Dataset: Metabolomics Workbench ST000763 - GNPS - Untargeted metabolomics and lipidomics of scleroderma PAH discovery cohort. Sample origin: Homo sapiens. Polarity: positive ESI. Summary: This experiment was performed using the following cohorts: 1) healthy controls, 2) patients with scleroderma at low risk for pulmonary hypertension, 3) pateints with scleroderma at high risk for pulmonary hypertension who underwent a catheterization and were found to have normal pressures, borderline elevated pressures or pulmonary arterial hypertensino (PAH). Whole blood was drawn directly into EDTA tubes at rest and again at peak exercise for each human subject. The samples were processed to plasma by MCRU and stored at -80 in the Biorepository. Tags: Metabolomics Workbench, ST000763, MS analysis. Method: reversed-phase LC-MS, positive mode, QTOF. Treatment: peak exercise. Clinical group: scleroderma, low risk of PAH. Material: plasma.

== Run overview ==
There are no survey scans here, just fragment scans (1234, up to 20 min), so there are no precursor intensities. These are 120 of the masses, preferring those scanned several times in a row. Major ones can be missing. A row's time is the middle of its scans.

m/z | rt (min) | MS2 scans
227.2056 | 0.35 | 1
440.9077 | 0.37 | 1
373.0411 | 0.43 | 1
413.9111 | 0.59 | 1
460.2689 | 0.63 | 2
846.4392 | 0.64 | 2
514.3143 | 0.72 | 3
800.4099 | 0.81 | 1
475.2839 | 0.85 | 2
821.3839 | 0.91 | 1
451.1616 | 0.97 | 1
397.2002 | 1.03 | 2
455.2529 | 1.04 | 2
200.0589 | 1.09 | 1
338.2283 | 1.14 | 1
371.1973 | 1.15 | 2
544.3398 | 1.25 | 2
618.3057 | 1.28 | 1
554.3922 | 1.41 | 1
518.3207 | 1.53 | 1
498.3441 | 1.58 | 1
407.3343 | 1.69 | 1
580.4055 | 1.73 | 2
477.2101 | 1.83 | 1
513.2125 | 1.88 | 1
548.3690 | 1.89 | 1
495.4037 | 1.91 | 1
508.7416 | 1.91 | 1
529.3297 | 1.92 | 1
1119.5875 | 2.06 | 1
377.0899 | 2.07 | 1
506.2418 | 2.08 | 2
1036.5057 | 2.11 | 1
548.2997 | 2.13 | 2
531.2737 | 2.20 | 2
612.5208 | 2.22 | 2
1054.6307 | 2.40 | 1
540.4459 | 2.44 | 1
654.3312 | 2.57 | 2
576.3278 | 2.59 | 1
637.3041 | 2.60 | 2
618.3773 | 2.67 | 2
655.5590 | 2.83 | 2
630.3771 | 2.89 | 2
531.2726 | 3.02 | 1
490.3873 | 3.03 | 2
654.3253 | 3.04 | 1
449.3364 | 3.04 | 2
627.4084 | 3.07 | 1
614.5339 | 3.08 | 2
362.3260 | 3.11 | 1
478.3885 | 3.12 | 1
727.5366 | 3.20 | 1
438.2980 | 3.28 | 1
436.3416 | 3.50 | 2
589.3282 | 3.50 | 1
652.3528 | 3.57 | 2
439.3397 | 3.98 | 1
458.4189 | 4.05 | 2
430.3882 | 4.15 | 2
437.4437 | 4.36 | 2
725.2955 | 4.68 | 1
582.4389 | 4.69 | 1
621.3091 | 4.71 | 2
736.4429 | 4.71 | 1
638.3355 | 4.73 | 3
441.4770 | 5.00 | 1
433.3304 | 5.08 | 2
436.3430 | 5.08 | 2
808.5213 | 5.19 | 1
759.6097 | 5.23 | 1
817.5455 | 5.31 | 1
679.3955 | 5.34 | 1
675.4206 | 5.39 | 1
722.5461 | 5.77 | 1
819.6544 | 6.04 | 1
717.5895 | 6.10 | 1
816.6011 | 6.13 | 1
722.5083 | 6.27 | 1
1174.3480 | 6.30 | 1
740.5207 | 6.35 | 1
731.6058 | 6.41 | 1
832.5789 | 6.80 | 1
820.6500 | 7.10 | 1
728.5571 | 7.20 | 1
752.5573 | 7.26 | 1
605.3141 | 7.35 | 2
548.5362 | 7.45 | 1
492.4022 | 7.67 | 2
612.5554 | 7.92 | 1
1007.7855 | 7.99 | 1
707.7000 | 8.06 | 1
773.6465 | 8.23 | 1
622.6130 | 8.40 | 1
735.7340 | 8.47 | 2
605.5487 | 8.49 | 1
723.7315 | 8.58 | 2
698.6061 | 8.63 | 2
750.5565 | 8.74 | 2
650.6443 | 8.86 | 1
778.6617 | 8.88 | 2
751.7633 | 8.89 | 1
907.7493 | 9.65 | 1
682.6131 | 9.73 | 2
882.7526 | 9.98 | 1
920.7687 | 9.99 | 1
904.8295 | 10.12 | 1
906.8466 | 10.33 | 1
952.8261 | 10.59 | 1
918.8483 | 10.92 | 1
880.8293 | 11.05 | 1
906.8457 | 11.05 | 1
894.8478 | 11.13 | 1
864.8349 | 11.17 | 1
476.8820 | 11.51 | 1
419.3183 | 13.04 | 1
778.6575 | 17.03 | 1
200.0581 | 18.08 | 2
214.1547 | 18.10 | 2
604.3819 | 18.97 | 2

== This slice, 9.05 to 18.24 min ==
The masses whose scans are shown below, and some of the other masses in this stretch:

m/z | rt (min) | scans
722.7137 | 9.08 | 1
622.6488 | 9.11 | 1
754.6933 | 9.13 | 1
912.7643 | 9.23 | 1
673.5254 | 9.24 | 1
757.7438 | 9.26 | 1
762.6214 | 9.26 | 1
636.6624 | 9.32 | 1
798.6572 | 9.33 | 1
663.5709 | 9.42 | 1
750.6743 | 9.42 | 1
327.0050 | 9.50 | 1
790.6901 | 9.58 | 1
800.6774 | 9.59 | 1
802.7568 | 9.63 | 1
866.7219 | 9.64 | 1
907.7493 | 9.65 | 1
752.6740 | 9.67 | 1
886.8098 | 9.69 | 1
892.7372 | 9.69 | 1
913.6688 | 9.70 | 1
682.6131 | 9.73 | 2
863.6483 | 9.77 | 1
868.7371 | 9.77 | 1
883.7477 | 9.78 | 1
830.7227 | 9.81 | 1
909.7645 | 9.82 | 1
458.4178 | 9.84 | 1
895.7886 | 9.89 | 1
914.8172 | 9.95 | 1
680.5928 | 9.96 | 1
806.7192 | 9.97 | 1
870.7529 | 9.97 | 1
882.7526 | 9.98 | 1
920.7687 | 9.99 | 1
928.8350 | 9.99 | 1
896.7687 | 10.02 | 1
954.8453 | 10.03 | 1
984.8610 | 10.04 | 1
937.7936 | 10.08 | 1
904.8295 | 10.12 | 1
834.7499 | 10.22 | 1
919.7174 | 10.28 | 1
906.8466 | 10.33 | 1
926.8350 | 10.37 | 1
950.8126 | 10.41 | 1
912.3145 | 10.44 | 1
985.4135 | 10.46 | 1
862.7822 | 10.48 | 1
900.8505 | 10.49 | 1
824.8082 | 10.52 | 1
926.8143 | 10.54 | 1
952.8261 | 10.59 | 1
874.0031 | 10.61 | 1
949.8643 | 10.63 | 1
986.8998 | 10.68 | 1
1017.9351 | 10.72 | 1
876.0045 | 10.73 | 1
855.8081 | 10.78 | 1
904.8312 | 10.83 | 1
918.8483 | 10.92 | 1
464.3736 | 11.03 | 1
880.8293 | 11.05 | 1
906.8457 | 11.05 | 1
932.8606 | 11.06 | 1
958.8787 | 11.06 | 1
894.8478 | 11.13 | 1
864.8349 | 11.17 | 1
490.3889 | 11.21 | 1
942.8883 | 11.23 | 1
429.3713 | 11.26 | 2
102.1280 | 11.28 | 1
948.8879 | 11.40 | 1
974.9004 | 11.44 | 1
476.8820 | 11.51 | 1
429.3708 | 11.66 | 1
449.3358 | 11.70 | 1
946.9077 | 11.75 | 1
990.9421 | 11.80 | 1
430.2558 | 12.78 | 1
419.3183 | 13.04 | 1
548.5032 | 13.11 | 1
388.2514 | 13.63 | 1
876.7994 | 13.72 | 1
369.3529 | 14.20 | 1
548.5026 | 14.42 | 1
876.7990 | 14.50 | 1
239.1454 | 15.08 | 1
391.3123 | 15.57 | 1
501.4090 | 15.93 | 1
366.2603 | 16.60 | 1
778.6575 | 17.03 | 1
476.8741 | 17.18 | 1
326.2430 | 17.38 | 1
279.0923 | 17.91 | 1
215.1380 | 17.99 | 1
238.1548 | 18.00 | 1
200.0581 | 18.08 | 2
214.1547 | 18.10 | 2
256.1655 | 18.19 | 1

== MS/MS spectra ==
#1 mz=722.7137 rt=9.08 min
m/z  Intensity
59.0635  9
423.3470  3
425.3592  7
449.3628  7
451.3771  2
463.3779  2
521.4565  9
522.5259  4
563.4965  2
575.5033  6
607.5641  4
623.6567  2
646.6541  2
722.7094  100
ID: Formula: undetermined. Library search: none.

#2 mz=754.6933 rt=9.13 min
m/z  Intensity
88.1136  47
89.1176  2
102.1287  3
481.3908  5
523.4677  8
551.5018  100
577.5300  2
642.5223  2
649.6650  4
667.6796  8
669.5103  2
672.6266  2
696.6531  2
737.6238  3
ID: Ion formula probably C46H92NO6+.
Fragment ions:
  551.5018 C35H67O4+

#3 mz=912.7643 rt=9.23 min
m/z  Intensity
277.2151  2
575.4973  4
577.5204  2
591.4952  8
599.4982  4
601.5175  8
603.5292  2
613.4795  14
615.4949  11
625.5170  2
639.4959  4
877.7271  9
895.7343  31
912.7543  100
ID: Ion formula probably C57H102NO7+.
Fragment ions:
  895.7343 C57H99O7+ loss of NH3
  877.7271 C57H97O6+ loss of H2O + NH3
  639.4959 C41H67O5+
  625.5170 C41H69O4+
  615.4949 C39H67O5+
  613.4795 C39H65O5+
  601.5175 C39H69O4+
  591.4952 C37H67O5+
  577.5204 C37H69O4+
  277.2151 C18H29O2+

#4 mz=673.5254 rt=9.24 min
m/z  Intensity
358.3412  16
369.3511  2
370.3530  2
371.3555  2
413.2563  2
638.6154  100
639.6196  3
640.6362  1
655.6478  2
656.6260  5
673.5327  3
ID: Reads as inorganic or metal-containing ion. A better scan would help confirm this. Confidence 0.72.

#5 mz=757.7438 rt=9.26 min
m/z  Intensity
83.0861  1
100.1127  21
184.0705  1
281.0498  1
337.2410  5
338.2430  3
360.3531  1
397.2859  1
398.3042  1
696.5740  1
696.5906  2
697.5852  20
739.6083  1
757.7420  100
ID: Small ions: 100.1127 C6H14N+, 83.0861 C6H11+. Formula: undetermined. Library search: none.

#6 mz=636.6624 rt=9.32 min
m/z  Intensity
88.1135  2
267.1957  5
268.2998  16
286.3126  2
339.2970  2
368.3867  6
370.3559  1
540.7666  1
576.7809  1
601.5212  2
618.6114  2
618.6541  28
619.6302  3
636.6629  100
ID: [M+H]+ of C42H85NO2; a weak lead is N-[(2S,3R)-3-hydroxyoctadecan-2-yl]tetracosanamide, CCCCCCCCCCCCCCCCCCCCCCCC(=O)NC(C)C(O)CCCCCCCCCCCCCCC or something close to it. Confidence 0.51.
Fragment ions:
  636.6629 C42H86NO2+ (precursor)
  618.6541 C42H84NO+ loss of H2O
  368.3867 C24H50NO+
  268.2998 C18H38N+

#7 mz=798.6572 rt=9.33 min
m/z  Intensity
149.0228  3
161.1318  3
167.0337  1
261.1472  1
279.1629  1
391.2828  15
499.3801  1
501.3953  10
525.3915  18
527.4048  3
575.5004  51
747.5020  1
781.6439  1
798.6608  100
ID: Ion formula probably C50H88NO6+.
Fragment ions:
  798.6608 C50H88NO6+ (precursor)
  575.5004 C37H67O4+
  525.3915 C34H53O4+
  501.3953 C32H53O4+
  391.2828 C24H39O4+
  161.1318 C12H17+
  149.0228 C8H5O3+

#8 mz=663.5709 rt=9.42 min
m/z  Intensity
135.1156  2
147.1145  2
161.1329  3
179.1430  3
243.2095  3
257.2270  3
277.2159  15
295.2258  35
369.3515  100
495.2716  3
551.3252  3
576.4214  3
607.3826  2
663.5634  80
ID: Candidate ion formulas, none certain: C45H75O3+, score 0.63. The first would be C45H74O3 as [M+H]+. If C45H75O3+: assigned ions: 369.3515 C27H45+, 295.2258 C18H31O3+, 277.2159 C18H29O2+. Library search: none.

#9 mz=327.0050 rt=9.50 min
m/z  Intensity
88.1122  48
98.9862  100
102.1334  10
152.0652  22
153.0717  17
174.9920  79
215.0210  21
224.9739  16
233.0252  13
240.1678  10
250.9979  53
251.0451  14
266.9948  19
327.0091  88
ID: Ion formula C9H19Cl3O4P+; adduct and structure open. A better scan would help confirm this.

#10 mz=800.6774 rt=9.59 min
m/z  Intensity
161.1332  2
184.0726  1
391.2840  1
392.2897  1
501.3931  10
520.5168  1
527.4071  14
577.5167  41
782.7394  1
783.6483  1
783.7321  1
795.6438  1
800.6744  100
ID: Ion formula probably C50H90NO6+.
Fragment ions:
  800.6744 C50H90NO6+ (precursor)
  577.5167 C37H69O4+
  527.4071 C34H55O4+
  501.3931 C32H53O4+
  161.1332 C12H17+

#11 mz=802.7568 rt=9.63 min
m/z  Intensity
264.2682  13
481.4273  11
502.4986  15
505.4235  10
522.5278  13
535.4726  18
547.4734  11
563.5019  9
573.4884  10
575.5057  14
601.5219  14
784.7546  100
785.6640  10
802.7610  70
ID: Ion C52H100NO4+, likely [M+H]+ of C52H99NO4; structure open. Confidence 0.84.
Fragment ions:
  802.7610 C52H100NO4+ (precursor)
  784.7546 C52H98NO3+ loss of H2O
  575.5057 C37H67O4+
  563.5019 C36H67O4+
  547.4734 C35H63O4+
  535.4726 C34H63O4+
  522.5278 C34H68NO2+
  505.4235 C32H57O4+
  502.4986 C34H64NO+
  481.4273 C30H57O4+
  264.2682 C18H34N+
Chance of each structure for C52H99NO4 [M+H]+:
  CCCCCCCCC=CCCCCCCCC(=O)OCC(NC(=O)CCCCCCCCCCCCCCC)C(O)C=CCCCCCCCCCCCCC, p=0.52
  CCCCCCCCC=CCCCCCCCC(=O)NC(COC(=O)CCCCCCCCCCCCCCC)C(O)C=CCCCCCCCCCCCCC, p=0.16
  something else, p=0.32

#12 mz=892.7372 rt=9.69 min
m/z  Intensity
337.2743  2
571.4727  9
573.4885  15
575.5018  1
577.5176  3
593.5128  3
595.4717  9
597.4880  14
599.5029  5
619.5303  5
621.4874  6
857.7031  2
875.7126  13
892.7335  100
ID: triacylglycerol; TG 54:8; C57H94O6; [M+NH4]+.
Fragment ions:
  892.7335 C57H98NO6+ (precursor)
  875.7126 C57H95O6+ loss of NH3
  857.7031 C57H93O5+ loss of H2O + NH3
  621.4874 C41H65O4+
  619.5303 C39H71O5+
  599.5029 C39H67O4+
  597.4880 C39H65O4+
  595.4717 C39H63O4+
  593.5128 C37H69O5+
  577.5176 C37H69O4+
  575.5018 C37H67O4+
  573.4885 C37H65O4+
  571.4727 C37H63O4+
  337.2743 C21H37O3+

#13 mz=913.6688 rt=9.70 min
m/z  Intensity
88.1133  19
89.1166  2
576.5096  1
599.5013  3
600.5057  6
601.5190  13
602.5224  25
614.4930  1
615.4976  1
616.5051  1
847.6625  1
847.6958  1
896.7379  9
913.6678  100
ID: Appears at about the same time as scan 12, and together they fit one molecule, C57H94O6, as [M+NH4]+ there and [M+K]+ here. The ion is then C57H94KO6+.
Fragment ions:
  913.6678 C57H94KO6+ (precursor)
  602.5224 C41H71K+•
  601.5190 C39H69O4+
  600.5057 C41H69K+•
  599.5013 C39H67O4+

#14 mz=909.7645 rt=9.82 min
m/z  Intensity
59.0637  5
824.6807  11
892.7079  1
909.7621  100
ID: Ion formula probably C57H101N2O6+. Another ion of the same compound would help confirm this. Confidence 0.71.
Fragment ions:
  909.7621 C57H101N2O6+ (precursor)
  824.6807 C52H90NO6+ loss of C5H11N

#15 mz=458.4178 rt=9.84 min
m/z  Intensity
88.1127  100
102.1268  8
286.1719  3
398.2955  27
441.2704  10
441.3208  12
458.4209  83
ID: Small ions: 102.1268 C6H16N+, 88.1127 C5H14N+. Candidate ion formulas, none certain: C27H56NO4+, score 0.46. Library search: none.

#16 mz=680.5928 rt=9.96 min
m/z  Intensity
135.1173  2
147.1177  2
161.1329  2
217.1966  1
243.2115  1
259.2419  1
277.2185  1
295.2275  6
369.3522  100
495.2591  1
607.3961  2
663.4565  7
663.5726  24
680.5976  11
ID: Ion C45H78NO3+, likely [M+NH4]+ of C45H74O3; structure open. Confidence 0.99. Likely class: Steroids and steroid derivatives.
Fragment ions:
  680.5976 C45H78NO3+ (precursor)
  663.5726 C45H75O3+ loss of NH3
  369.3522 C27H45+
  295.2275 C18H31O3+
Chance of each structure for C45H74O3 [M+NH4]+:
  CCCCCc1oc(CCCCCCC(=O)OC2CCC3(C)C(=CCC4C3CCC3(C)C(C(C)CCCC(C)C)CCC43)C2)c(C)c1C, p=0.14
  CCCc1oc(CCCCCCCCC(=O)OC2CCC3(C)C(=CCC4C3CCC3(C)C(C(C)CCCC(C)C)CCC43)C2)c(C)c1C, p=0.10
  something else, p=0.76

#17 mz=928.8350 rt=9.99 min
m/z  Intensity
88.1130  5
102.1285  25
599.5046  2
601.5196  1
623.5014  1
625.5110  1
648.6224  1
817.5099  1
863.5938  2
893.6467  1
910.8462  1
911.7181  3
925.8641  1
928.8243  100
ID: Ion formula probably C59H110NO6+. A better scan would help confirm this. Confidence 0.83.
Fragment ions:
  928.8243 C59H110NO6+ (precursor)
  601.5196 C39H69O4+
  599.5046 C39H67O4+

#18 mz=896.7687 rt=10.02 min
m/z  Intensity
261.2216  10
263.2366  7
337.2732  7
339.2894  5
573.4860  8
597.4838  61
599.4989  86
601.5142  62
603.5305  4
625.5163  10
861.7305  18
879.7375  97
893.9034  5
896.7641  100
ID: Ion formula C57H102NO6+; adduct and structure open.

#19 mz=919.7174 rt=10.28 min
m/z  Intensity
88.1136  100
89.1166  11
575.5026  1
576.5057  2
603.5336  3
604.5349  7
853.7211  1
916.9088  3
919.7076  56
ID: Ion formula probably C57H100KO6+. Another ion of the same compound would help confirm this.

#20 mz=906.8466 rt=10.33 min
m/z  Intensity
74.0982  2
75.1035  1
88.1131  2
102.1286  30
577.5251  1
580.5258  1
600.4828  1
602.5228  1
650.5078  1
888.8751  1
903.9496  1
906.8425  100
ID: Ion formula probably C57H112NO6+. A better scan would help confirm this. Confidence 0.71.

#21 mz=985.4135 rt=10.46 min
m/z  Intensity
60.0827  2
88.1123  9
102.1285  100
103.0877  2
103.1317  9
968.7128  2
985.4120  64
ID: Small ions: 102.1285 C6H16N+, 88.1123 C5H14N+. Formula: undetermined. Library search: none.

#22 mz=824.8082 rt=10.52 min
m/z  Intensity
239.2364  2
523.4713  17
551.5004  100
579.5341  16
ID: Ion formula probably C52H106NO5+. Much of the strong signal is not assigned to this ion.

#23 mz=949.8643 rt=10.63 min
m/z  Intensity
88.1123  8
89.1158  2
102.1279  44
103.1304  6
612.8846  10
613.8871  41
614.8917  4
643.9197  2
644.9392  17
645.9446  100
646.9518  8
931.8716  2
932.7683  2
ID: Small ions: 102.1279 C6H16N+, 88.1123 C5H14N+. Formula: undetermined. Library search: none.

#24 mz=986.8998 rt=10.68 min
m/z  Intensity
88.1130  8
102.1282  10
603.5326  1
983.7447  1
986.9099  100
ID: Ion formula probably C63H120NO6+. Confidence 0.80. Likely class: Glycerolipids.
Fragment ions:
  986.9099 C63H120NO6+ (precursor)
  603.5326 C39H71O4+

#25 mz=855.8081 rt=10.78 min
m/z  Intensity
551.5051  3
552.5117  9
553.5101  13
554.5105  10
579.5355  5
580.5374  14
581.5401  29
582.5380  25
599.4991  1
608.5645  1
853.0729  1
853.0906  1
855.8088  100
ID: Ion formula probably C52H107N2O6+. Another ion of the same compound would help confirm this.

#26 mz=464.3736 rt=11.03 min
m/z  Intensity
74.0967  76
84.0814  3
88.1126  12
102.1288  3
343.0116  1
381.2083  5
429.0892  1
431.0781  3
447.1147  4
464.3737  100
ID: Ion formula probably C28H50NO4+. Confidence 0.76.
Fragment ions:
  464.3737 C28H50NO4+ (precursor)
  88.1126 C5H14N+
  74.0967 C4H12N+

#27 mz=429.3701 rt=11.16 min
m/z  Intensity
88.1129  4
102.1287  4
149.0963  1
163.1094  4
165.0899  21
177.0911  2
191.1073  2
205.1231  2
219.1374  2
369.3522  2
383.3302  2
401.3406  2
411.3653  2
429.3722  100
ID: Ion formula probably C29H49O2+. A better scan would help confirm this.

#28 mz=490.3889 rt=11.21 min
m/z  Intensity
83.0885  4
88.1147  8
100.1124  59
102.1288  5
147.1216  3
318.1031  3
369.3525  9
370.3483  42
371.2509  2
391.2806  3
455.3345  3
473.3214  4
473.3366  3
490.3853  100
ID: Candidate ion formulas, none certain: C30H52NO4+, score 0.57. The first would be C30H51NO4 as [M+H]+. If C30H52NO4+: peaks explained: 370.3483 C26H44N+, 369.3525 C27H45+, 102.1288 C6H16N+, 100.1124 C6H14N+. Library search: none.

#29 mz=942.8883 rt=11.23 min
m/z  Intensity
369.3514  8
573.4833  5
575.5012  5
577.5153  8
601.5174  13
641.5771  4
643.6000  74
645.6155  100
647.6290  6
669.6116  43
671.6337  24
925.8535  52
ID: Ion formula probably C61H116NO5+.
Fragment ions:
  925.8535 C61H113O5+ loss of NH3
  671.6337 C45H83O3+
  645.6155 C43H81O3+
  643.6000 C43H79O3+
  601.5174 C39H69O4+
  575.5012 C37H67O4+
  369.3514 C27H45+

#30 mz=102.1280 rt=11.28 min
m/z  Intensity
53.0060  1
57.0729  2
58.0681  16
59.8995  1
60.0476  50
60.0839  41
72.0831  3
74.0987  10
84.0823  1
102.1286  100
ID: Ion formula probably C6H16N+. Much of the strong signal is not assigned to this ion.

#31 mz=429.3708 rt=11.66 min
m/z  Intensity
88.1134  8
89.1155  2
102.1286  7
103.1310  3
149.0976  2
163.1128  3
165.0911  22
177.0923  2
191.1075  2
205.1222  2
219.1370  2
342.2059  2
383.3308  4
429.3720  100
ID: Ion formula C29H49O2+; adduct and structure open. Confidence 0.98.
Fragment ions:
  429.3720 C29H49O2+ (precursor)
  383.3308 C27H43O+ loss of C2H6O
  219.1370 C14H19O2+
  205.1222 C13H17O2+
  191.1075 C12H15O2+
  177.0923 C11H13O2+
  165.0911 C10H13O2+
  163.1128 C11H15O+

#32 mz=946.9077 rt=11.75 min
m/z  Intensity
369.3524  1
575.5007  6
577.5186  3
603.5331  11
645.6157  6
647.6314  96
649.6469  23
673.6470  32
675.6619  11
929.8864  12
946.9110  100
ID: Ion formula probably C61H120NO5+.
Fragment ions:
  946.9110 C61H120NO5+ (precursor)
  929.8864 C61H117O5+ loss of NH3
  675.6619 C45H87O3+
  673.6470 C45H85O3+
  649.6469 C43H85O3+
  647.6314 C43H83O3+
  645.6157 C43H81O3+

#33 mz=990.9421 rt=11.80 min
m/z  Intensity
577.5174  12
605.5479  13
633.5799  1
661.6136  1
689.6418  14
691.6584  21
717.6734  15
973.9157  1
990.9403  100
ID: Level 3: TG 60:1 | C63H120O6 | [M+NH4]+. Sum composition; the individual chains are not resolved.
Fragment ions:
  990.9403 C63H124NO6+ (precursor)
  717.6734 C47H89O4+
  691.6584 C45H87O4+
  689.6418 C45H85O4+
  605.5479 C39H73O4+
  577.5174 C37H69O4+

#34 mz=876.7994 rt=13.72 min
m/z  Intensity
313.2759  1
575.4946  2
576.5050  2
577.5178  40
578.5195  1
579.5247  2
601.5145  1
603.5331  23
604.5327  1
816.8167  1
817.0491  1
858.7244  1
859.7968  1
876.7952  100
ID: Level 3: TG 52:2 | C55H102O6 | [M+NH4]+.
Fragment ions:
  876.7952 C55H106NO6+ (precursor)
  603.5331 C39H71O4+
  577.5178 C37H69O4+

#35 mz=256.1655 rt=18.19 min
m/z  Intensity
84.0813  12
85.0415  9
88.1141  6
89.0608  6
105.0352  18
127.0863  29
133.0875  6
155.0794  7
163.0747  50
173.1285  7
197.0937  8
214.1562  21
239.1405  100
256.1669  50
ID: Ion formula probably C12H22N3O3+. Confidence 0.87.
Fragment ions:
  256.1669 C12H22N3O3+ (precursor)
  239.1405 C12H19N2O3+ loss of NH3
  214.1562 C10H20N3O2+ loss of C2H2O
  173.1285 C8H17N2O2+ loss of C4H5NO
  163.0747 C10H11O2+
  127.0863 C6H11N2O+
  84.0813 C5H10N+

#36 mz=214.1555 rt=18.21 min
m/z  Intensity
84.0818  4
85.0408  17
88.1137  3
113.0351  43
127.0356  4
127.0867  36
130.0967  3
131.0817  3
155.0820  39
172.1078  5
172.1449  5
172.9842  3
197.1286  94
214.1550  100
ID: Ion formula probably C10H20N3O2+. Confidence 0.74.
Fragment ions:
  214.1550 C10H20N3O2+ (precursor)
  197.1286 C10H17N2O2+ loss of NH3
  172.1449 C8H18N3O+ loss of C2H2O
  172.1078 C7H14N3O2+ loss of C3H6
  155.0820 C7H11N2O2+ loss of C3H9N
  127.0867 C6H11N2O+ loss of C4H9NO
  113.0351 C4H5N2O2+
  85.0408 C3H5N2O+
  84.0818 C5H10N+

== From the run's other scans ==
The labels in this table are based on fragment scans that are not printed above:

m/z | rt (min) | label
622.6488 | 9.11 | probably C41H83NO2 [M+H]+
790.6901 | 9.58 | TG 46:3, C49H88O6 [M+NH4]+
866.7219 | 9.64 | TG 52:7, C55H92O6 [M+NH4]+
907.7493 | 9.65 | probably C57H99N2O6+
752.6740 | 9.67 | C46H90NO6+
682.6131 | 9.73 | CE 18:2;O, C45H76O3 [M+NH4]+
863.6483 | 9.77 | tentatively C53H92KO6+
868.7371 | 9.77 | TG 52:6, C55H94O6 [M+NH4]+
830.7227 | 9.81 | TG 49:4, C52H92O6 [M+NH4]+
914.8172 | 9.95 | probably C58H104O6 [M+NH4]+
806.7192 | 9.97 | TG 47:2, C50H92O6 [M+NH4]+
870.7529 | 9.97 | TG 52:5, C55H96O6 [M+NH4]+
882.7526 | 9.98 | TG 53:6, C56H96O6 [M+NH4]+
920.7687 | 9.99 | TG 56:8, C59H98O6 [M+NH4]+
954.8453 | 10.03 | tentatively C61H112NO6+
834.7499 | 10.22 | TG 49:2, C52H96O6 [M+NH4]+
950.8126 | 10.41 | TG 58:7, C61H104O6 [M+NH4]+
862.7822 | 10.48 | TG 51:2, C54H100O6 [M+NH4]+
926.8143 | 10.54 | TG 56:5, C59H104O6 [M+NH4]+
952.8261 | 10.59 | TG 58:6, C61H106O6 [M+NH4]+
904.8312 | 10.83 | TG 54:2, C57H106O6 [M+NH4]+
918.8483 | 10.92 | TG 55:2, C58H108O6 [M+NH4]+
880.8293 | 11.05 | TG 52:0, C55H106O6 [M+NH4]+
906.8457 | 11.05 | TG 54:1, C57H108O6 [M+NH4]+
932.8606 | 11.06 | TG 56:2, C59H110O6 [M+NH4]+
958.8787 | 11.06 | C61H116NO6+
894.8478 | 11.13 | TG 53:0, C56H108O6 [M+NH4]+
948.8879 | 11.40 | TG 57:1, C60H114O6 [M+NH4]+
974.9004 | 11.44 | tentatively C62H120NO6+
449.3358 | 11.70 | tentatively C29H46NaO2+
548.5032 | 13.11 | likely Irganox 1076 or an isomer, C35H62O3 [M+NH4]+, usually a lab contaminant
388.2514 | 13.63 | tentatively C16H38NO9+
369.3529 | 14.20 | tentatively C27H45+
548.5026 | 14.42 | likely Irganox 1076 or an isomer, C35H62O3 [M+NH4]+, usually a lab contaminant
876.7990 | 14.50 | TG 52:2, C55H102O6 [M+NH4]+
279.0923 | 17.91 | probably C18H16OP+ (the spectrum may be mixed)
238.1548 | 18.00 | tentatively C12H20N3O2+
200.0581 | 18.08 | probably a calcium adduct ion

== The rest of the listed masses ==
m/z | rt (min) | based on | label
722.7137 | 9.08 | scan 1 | unassigned
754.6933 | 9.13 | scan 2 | tentatively C46H92NO6+
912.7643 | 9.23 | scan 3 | tentatively C57H102NO7+
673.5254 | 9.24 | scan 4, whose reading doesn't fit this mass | unassigned
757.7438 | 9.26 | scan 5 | unassigned
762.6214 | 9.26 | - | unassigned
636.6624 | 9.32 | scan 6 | tentatively N-[(2S,3R)-3-hydroxyoctadecan-2-yl]tetracosanamide or an isomer, C42H85NO2 [M+H]+
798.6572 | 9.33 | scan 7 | tentatively C50H88NO6+
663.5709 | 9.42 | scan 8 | unassigned
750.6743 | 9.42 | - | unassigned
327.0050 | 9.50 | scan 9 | probably C9H19Cl3O4P+
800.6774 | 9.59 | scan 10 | tentatively C50H90NO6+
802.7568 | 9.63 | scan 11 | probably C52H99NO4 [M+H]+
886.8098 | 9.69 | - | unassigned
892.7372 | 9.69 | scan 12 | TG 54:8, C57H94O6 [M+NH4]+
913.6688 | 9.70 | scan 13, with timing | probably [M+K]+ of the molecule that gives 892.7372 (TG 54:8)
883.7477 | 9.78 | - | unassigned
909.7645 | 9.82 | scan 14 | tentatively C57H101N2O6+
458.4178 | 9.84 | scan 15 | unassigned
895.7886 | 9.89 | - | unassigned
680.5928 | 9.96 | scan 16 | probably C45H74O3 [M+NH4]+
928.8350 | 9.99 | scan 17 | tentatively C59H110NO6+
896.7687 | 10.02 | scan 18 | probably C57H102NO6+
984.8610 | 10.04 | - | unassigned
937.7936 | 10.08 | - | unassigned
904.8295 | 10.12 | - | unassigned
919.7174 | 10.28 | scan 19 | tentatively C57H100KO6+
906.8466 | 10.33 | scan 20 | tentatively C57H112NO6+
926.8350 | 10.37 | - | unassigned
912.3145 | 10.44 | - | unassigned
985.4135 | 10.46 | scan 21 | unassigned
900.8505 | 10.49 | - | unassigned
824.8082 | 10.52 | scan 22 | tentatively C52H106NO5+ (the spectrum may be mixed)
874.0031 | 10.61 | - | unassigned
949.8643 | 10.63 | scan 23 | unassigned
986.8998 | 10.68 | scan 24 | tentatively C63H120NO6+
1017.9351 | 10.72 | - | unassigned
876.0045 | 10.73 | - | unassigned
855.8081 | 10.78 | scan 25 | tentatively C52H107N2O6+
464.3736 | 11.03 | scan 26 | tentatively C28H50NO4+
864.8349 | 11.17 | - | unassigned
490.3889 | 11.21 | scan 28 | unassigned
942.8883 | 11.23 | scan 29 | tentatively C61H116NO5+
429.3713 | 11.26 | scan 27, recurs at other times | tentatively C29H49O2+ (perhaps background, or a peak's tail)
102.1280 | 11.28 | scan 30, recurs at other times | tentatively C6H16N+ (the spectrum may be mixed) (perhaps background, or a peak's tail)
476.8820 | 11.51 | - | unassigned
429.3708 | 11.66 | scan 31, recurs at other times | C29H49O2+ (perhaps background, or a peak's tail)
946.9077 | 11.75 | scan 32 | tentatively C61H120NO5+
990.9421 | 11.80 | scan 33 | TG 60:1, C63H120O6 [M+NH4]+
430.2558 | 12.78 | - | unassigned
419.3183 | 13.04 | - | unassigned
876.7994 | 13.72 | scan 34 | TG 52:2, C55H102O6 [M+NH4]+
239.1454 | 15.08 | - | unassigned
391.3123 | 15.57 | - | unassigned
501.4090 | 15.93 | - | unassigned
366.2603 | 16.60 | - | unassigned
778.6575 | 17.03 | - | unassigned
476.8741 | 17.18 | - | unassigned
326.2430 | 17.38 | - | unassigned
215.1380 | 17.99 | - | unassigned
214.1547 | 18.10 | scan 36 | tentatively C10H20N3O2+
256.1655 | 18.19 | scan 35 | tentatively C12H22N3O3+

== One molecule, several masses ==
- At 9.69 min, 2 masses probably come from one molecule, TG 54:8 (C57H94O6): 892.7372 [M+NH4]+ and 913.6688 [M+K]+.